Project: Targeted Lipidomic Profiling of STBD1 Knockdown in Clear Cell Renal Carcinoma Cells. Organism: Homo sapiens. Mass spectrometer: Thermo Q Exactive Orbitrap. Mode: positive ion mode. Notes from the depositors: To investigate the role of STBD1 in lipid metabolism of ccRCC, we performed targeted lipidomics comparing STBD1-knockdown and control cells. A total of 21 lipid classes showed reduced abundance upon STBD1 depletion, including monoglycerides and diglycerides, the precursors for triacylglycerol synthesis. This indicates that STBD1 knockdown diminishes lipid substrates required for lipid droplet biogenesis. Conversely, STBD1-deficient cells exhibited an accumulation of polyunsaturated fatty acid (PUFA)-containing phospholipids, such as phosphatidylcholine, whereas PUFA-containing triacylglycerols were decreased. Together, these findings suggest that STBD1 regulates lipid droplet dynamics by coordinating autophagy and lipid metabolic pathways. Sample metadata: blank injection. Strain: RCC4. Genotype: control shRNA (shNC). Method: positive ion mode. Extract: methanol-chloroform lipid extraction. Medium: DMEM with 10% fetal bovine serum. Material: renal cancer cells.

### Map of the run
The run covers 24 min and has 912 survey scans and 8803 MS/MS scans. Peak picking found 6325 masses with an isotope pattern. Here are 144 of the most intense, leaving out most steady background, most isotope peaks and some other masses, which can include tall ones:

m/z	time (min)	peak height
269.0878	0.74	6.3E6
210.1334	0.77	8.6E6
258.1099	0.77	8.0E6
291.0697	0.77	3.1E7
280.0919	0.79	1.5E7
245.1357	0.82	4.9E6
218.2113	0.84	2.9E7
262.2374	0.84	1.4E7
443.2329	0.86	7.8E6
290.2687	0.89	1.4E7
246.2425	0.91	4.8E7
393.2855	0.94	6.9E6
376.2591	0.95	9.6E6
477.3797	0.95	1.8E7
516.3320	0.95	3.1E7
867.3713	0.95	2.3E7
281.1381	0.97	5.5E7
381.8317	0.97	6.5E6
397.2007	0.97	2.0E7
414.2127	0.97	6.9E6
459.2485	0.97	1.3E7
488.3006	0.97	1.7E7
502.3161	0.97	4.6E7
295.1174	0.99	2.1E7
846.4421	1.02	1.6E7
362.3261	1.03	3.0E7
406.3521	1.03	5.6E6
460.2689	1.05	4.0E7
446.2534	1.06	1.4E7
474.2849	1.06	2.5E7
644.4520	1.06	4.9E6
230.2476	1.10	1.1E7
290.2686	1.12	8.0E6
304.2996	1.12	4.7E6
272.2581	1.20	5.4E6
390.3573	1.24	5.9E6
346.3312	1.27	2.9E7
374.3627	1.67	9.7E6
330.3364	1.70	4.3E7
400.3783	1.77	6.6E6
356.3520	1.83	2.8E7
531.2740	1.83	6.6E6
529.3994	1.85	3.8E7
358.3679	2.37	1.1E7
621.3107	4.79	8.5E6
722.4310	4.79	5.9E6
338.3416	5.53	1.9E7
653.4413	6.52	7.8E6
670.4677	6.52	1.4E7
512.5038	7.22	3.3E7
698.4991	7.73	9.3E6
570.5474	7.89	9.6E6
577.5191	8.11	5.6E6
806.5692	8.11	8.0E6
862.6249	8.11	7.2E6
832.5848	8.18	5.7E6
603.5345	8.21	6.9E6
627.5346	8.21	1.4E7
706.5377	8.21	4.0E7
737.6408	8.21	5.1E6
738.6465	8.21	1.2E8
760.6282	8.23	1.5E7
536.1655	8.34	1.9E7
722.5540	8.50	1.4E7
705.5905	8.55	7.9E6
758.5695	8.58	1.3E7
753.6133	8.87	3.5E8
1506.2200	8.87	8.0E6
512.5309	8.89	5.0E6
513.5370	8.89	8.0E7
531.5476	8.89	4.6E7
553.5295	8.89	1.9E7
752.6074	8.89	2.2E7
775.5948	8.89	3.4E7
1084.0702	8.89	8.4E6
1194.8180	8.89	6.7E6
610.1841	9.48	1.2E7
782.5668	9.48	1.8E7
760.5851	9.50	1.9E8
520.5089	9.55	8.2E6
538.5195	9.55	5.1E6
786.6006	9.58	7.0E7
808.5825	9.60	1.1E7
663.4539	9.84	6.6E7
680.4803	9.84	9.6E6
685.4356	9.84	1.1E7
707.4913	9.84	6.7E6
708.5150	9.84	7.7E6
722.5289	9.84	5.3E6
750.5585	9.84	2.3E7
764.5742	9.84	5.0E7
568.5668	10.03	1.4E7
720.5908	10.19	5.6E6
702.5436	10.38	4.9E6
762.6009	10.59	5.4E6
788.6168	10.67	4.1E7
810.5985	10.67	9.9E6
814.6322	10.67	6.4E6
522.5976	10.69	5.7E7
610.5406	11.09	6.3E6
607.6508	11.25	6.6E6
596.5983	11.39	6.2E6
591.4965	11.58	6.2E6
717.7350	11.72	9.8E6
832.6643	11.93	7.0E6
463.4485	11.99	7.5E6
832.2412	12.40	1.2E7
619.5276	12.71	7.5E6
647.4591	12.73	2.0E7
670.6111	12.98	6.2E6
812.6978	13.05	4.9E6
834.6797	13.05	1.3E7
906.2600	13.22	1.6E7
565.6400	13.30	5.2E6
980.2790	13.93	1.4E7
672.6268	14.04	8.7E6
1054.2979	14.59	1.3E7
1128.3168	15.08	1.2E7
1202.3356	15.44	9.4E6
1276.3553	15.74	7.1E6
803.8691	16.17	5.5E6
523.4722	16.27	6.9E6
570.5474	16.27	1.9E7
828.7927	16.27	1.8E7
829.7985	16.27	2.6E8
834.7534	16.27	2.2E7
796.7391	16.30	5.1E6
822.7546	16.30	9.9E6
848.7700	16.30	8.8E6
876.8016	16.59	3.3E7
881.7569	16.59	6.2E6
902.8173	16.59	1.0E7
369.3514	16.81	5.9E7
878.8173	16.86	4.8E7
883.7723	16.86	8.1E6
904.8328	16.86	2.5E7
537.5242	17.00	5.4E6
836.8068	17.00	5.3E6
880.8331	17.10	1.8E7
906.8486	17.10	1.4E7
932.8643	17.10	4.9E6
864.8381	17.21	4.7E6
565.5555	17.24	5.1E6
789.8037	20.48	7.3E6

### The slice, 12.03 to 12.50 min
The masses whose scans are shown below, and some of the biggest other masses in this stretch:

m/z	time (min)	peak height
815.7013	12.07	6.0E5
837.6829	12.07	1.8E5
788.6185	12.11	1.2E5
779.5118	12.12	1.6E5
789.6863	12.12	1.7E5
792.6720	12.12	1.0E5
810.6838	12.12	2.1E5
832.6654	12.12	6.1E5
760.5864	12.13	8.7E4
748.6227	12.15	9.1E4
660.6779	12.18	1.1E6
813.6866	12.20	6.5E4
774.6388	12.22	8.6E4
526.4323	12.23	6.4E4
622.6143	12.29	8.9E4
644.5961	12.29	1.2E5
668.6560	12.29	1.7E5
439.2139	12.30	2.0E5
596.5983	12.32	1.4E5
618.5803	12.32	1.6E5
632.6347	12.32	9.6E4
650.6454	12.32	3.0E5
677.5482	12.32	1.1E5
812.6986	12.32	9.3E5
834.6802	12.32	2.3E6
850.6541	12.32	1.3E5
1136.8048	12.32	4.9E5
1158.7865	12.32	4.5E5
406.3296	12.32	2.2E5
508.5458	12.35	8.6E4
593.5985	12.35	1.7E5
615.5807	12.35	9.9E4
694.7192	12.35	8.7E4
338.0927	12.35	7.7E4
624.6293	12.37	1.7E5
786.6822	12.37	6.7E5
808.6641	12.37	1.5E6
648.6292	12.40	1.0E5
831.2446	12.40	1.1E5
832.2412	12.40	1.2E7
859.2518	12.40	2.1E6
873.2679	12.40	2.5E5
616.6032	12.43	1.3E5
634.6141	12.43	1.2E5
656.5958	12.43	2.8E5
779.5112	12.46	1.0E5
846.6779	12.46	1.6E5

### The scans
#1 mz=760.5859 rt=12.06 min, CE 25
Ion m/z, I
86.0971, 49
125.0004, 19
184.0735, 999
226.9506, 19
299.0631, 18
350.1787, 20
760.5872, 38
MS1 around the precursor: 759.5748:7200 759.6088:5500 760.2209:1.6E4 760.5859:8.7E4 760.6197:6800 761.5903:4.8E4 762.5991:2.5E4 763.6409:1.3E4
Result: Fragments are those of a phosphatidylcholine. Mass fits PC 34:1, C42H82NO8P, as [M+H]+. Only the total of carbons and double bonds is known.
Assigned peaks:
- 86.0971 = C5H12N+
- 184.0735 = C5H15NO4P+
- 760.5872 = precursor

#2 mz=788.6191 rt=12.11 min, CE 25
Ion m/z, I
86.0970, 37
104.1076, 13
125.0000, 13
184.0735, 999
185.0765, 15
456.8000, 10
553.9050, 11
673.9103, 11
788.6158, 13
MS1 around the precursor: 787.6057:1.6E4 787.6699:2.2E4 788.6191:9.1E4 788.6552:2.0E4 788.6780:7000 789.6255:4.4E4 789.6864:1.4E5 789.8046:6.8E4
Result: PC 36:1, C44H86NO8P, [M+H]+; phosphatidylcholine by its class-specific fragments. Sum composition; the individual chains are not resolved.
Assigned peaks:
- 184.0735 = C5H15NO4P+
- 788.6158 = precursor

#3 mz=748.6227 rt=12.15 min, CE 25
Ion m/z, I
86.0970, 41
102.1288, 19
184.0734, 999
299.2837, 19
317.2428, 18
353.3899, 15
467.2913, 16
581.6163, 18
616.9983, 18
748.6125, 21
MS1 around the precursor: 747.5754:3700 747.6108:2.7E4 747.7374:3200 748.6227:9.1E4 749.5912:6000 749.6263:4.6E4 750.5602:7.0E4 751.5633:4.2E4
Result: ether phosphatidylcholine; PC O-34:0; C42H86NO7P; [M+H]+.
Assigned peaks:
- 86.0970 = C5H12N+
- 184.0734 = C5H15NO4P+

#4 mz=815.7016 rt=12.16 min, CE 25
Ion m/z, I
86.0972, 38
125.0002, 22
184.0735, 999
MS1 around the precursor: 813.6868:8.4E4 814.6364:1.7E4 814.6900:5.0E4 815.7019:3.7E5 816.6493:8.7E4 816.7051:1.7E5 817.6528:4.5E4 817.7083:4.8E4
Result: [M+H]+ of SM 42:1;O2, C47H95N2O6P. (p = 0.92).
Assigned peaks:
- 184.0735 = C5H15NO4P+

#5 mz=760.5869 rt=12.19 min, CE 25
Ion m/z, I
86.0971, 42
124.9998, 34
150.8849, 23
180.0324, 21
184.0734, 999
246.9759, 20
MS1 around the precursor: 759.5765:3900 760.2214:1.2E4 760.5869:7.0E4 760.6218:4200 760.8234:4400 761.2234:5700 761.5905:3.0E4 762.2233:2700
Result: Lipid: PC 34:1 (C42H82NO8P, [M+H]+). Sum composition; the individual chains are not resolved.
Assigned peaks:
- 86.0971 = C5H12N+
- 184.0734 = C5H15NO4P+

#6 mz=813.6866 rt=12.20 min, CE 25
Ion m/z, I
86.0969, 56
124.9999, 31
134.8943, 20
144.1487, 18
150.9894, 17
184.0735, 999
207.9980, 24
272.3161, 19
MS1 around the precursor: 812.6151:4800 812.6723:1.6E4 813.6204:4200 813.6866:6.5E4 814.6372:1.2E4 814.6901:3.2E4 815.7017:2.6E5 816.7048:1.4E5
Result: [M+H]+ of SM 42:2;O2, C47H93N2O6P (rule-based lipid annotation).
Assigned peaks:
- 86.0969 = C5H12N+
- 184.0735 = C5H15NO4P+

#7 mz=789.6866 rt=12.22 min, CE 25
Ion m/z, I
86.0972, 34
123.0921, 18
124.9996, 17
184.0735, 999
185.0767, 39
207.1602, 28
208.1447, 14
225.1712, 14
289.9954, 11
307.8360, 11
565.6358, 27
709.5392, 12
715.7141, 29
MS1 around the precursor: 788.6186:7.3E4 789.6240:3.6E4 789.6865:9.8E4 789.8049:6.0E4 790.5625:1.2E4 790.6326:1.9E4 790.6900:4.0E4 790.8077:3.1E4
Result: sphingomyelin; SM 40:0;O2; C45H93N2O6P; [M+H]+.
Assigned peaks:
- 184.0735 = C5H15NO4P+

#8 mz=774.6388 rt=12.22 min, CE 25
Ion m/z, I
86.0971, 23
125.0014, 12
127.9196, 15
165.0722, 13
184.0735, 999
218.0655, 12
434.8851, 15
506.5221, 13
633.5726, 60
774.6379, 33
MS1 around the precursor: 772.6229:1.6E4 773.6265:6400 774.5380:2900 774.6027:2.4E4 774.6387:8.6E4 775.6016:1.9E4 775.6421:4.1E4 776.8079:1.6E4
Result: ether phosphatidylcholine; PC O-36:1; C44H88NO7P; [M+H]+.
Assigned peaks:
- 184.0735 = C5H15NO4P+
- 774.6379 = precursor

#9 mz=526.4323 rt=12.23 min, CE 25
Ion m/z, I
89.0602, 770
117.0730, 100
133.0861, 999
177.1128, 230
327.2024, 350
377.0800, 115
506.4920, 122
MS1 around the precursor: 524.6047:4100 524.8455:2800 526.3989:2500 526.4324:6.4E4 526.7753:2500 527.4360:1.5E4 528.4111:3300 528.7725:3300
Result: C27H60NO8+; most likely C27H56O8 as [M+NH4]+. No structure assigned. (p = 0.97). Likely class: Organooxygen compounds.
Ranked candidates for C27H56O8 [M+NH4]+:
- CCCCCCCCCCCCCOCCOCCOCCOCCOCCOCCOCCO 19%
- CCCCCCCCCCCC(C)OCCOCCOCCOCCOCCOCCOCCO (in silico) 10%
- none of these 71%
Assigned peaks:
- 327.2024 = C14H31O8+ (C13H29N lost)

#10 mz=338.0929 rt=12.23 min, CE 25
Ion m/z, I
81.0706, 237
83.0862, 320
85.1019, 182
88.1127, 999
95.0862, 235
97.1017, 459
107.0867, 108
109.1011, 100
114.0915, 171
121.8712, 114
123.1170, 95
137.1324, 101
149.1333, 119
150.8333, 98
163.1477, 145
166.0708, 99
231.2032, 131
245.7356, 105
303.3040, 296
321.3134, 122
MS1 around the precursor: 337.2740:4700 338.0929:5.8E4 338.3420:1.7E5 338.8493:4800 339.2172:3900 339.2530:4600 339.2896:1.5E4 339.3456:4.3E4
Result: Small ions: 123.1170 C9H15+, 114.0915 C6H12NO+, 97.1017 C7H13+, 95.0862 C7H11+, 88.1127 C5H14N+, 85.1019 C6H13+, 83.0862 C6H11+, 81.0706 C6H9+. The spectrum may be mixed.

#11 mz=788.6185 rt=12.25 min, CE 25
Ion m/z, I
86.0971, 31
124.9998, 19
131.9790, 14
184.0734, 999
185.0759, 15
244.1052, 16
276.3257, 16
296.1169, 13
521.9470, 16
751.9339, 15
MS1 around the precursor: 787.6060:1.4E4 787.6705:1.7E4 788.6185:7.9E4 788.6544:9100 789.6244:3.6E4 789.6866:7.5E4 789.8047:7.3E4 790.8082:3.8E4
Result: PC 36:1, C44H86NO8P, [M+H]+; phosphatidylcholine by its class-specific fragments.
Assigned peaks:
- 184.0734 = C5H15NO4P+

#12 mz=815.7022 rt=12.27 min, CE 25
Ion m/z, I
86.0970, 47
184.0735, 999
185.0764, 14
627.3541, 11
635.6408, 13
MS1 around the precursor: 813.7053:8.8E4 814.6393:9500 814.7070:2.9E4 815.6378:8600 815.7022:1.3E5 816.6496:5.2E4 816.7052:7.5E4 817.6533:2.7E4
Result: [M+H]+ of SM 42:1;O2, C47H95N2O6P (rule-based lipid annotation).
Assigned peaks:
- 86.0970 = C5H12N+
- 184.0735 = C5H15NO4P+

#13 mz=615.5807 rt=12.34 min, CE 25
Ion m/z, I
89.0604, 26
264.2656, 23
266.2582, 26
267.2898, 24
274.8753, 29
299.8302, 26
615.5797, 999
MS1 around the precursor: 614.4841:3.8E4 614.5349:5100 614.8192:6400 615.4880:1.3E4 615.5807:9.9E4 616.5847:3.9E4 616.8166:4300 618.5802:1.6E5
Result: Composition C38H76N2NaO2+; not identified further. This ion alone may not settle the call.

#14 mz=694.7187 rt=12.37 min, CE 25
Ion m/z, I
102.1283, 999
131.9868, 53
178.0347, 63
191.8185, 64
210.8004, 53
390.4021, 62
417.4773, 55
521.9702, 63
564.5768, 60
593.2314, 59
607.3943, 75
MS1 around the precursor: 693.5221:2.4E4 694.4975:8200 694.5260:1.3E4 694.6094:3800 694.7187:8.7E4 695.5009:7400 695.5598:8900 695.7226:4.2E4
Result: Small ions: 102.1283 C6H16N+. Ranked ion formulas (unconfirmed): C44H92N3O2+, score 0.08.

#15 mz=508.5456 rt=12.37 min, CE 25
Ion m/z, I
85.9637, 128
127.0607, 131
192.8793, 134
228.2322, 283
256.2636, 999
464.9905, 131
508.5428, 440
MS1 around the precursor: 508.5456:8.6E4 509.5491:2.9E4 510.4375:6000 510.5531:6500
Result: Ion formula probably C34H70NO+.

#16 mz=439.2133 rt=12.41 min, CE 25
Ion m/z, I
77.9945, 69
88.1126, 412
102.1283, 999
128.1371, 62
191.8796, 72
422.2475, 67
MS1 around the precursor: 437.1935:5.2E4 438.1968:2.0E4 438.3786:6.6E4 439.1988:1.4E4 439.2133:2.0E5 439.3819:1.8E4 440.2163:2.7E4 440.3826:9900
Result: Small ions: 102.1283 C6H16N+, 88.1126 C5H14N+. Ranked ion formulas (unconfirmed): C27H27N4O2+, score 0.29.

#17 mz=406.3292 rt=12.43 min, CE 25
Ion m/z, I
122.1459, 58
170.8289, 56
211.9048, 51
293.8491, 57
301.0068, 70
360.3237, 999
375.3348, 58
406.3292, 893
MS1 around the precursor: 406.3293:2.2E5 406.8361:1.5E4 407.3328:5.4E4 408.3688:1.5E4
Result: Ion formula probably C23H45NNaO3+. A better scan would help confirm this.

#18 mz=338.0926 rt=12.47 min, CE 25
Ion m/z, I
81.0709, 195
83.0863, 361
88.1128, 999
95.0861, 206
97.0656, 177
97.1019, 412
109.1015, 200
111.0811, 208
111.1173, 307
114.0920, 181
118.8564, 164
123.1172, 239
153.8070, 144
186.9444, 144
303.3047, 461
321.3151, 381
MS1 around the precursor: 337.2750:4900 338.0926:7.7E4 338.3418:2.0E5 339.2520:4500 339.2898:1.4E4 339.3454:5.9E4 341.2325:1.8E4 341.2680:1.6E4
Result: Small ions: 123.1172 C9H15+, 114.0920 C6H12NO+, 111.1173 C8H15+, 111.0811 C7H11O+, 109.1015 C8H13+, 97.1019 C7H13+, 97.0656 C6H9O+, 95.0861 C7H11+, 88.1128 C5H14N+, 83.0863 C6H11+. The spectrum may be mixed.

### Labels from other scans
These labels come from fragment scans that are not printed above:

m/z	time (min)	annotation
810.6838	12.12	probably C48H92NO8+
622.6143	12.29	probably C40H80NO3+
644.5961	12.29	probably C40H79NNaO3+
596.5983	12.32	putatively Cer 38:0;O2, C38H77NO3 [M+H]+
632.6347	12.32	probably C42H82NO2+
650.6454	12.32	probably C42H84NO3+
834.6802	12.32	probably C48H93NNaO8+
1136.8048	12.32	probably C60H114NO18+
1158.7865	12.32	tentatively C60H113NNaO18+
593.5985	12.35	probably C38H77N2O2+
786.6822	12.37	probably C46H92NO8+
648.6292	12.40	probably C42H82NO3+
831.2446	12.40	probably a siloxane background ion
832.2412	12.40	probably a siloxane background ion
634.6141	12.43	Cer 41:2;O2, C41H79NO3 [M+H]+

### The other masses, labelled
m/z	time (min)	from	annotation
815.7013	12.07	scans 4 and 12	SM 42:1;O2, C47H95N2O6P [M+H]+
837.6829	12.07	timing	probably [M+Na]+ of the molecule that gives 815.7013 (SM 42:1;O2)
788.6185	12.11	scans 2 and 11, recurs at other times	PC 36:1, C44H86NO8P [M+H]+ (perhaps background, or a peak's tail)
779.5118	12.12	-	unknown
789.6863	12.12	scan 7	SM 40:0;O2, C45H93N2O6P [M+H]+
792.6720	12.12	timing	probably [M+H-H2O]+ of the molecule that gives 810.6838 (C48H91NO8)
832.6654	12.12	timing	probably [M+Na]+ of the molecule that gives 810.6838 (C48H91NO8)
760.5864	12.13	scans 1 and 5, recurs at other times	PC 34:1, C42H82NO8P [M+H]+ (perhaps background, or a peak's tail)
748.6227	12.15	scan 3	PC O-34:0, C42H86NO7P [M+H]+
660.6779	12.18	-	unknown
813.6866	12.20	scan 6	SM 42:2;O2, C47H93N2O6P [M+H]+
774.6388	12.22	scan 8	PC O-36:1, C44H88NO7P [M+H]+
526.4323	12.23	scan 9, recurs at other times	probably C27H56O8 [M+NH4]+ (perhaps background, or a peak's tail)
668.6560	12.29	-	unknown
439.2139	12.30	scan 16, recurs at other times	unknown (perhaps background, or a peak's tail)
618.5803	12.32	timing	probably [M+Na]+ of the molecule that gives 596.5983 (putatively Cer 38:0;O2)
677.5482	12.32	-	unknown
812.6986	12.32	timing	probably [M+H]+ of the molecule that gives 834.6802 (C48H93NO8)
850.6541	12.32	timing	probably [M+K]+ of the molecule that gives 834.6802 (C48H93NO8)
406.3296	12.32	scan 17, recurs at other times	tentatively C23H45NNaO3+ (perhaps background, or a peak's tail)
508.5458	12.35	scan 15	tentatively C34H70NO+
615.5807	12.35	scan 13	probably C38H76N2NaO2+
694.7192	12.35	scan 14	unknown
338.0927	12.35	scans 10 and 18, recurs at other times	unknown (perhaps background, or a peak's tail)
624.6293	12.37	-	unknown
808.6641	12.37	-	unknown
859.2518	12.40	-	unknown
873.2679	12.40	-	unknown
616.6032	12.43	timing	probably [M+H-H2O]+ of the molecule that gives 634.6141 (Cer 41:2;O2)
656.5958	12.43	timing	probably [M+Na]+ of the molecule that gives 634.6141 (Cer 41:2;O2)
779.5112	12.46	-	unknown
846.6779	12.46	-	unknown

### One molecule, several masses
- At 12.07 min, 2 masses probably come from one molecule, SM 42:1;O2 (C47H95N2O6P): 815.7013 [M+H]+ and 837.6829 [M+Na]+.
- At 12.12 min, 3 masses probably come from one molecule, C48H91NO8: 810.6838 [M+H]+, 832.6654 [M+Na]+ and 792.6720 [M+H-H2O]+.
- At 12.32 min, 2 masses probably come from one molecule, putatively Cer 38:0;O2 (C38H77NO3): 596.5983 [M+H]+ and 618.5803 [M+Na]+.
- At 12.32 min, 3 masses probably come from one molecule, C48H93NO8: 834.6802 [M+Na]+, 812.6986 [M+H]+ and 850.6541 [M+K]+.
- At 12.43 min, 3 masses probably come from one molecule, Cer 41:2;O2 (C41H79NO3): 634.6141 [M+H]+, 656.5958 [M+Na]+ and 616.6032 [M+H-H2O]+.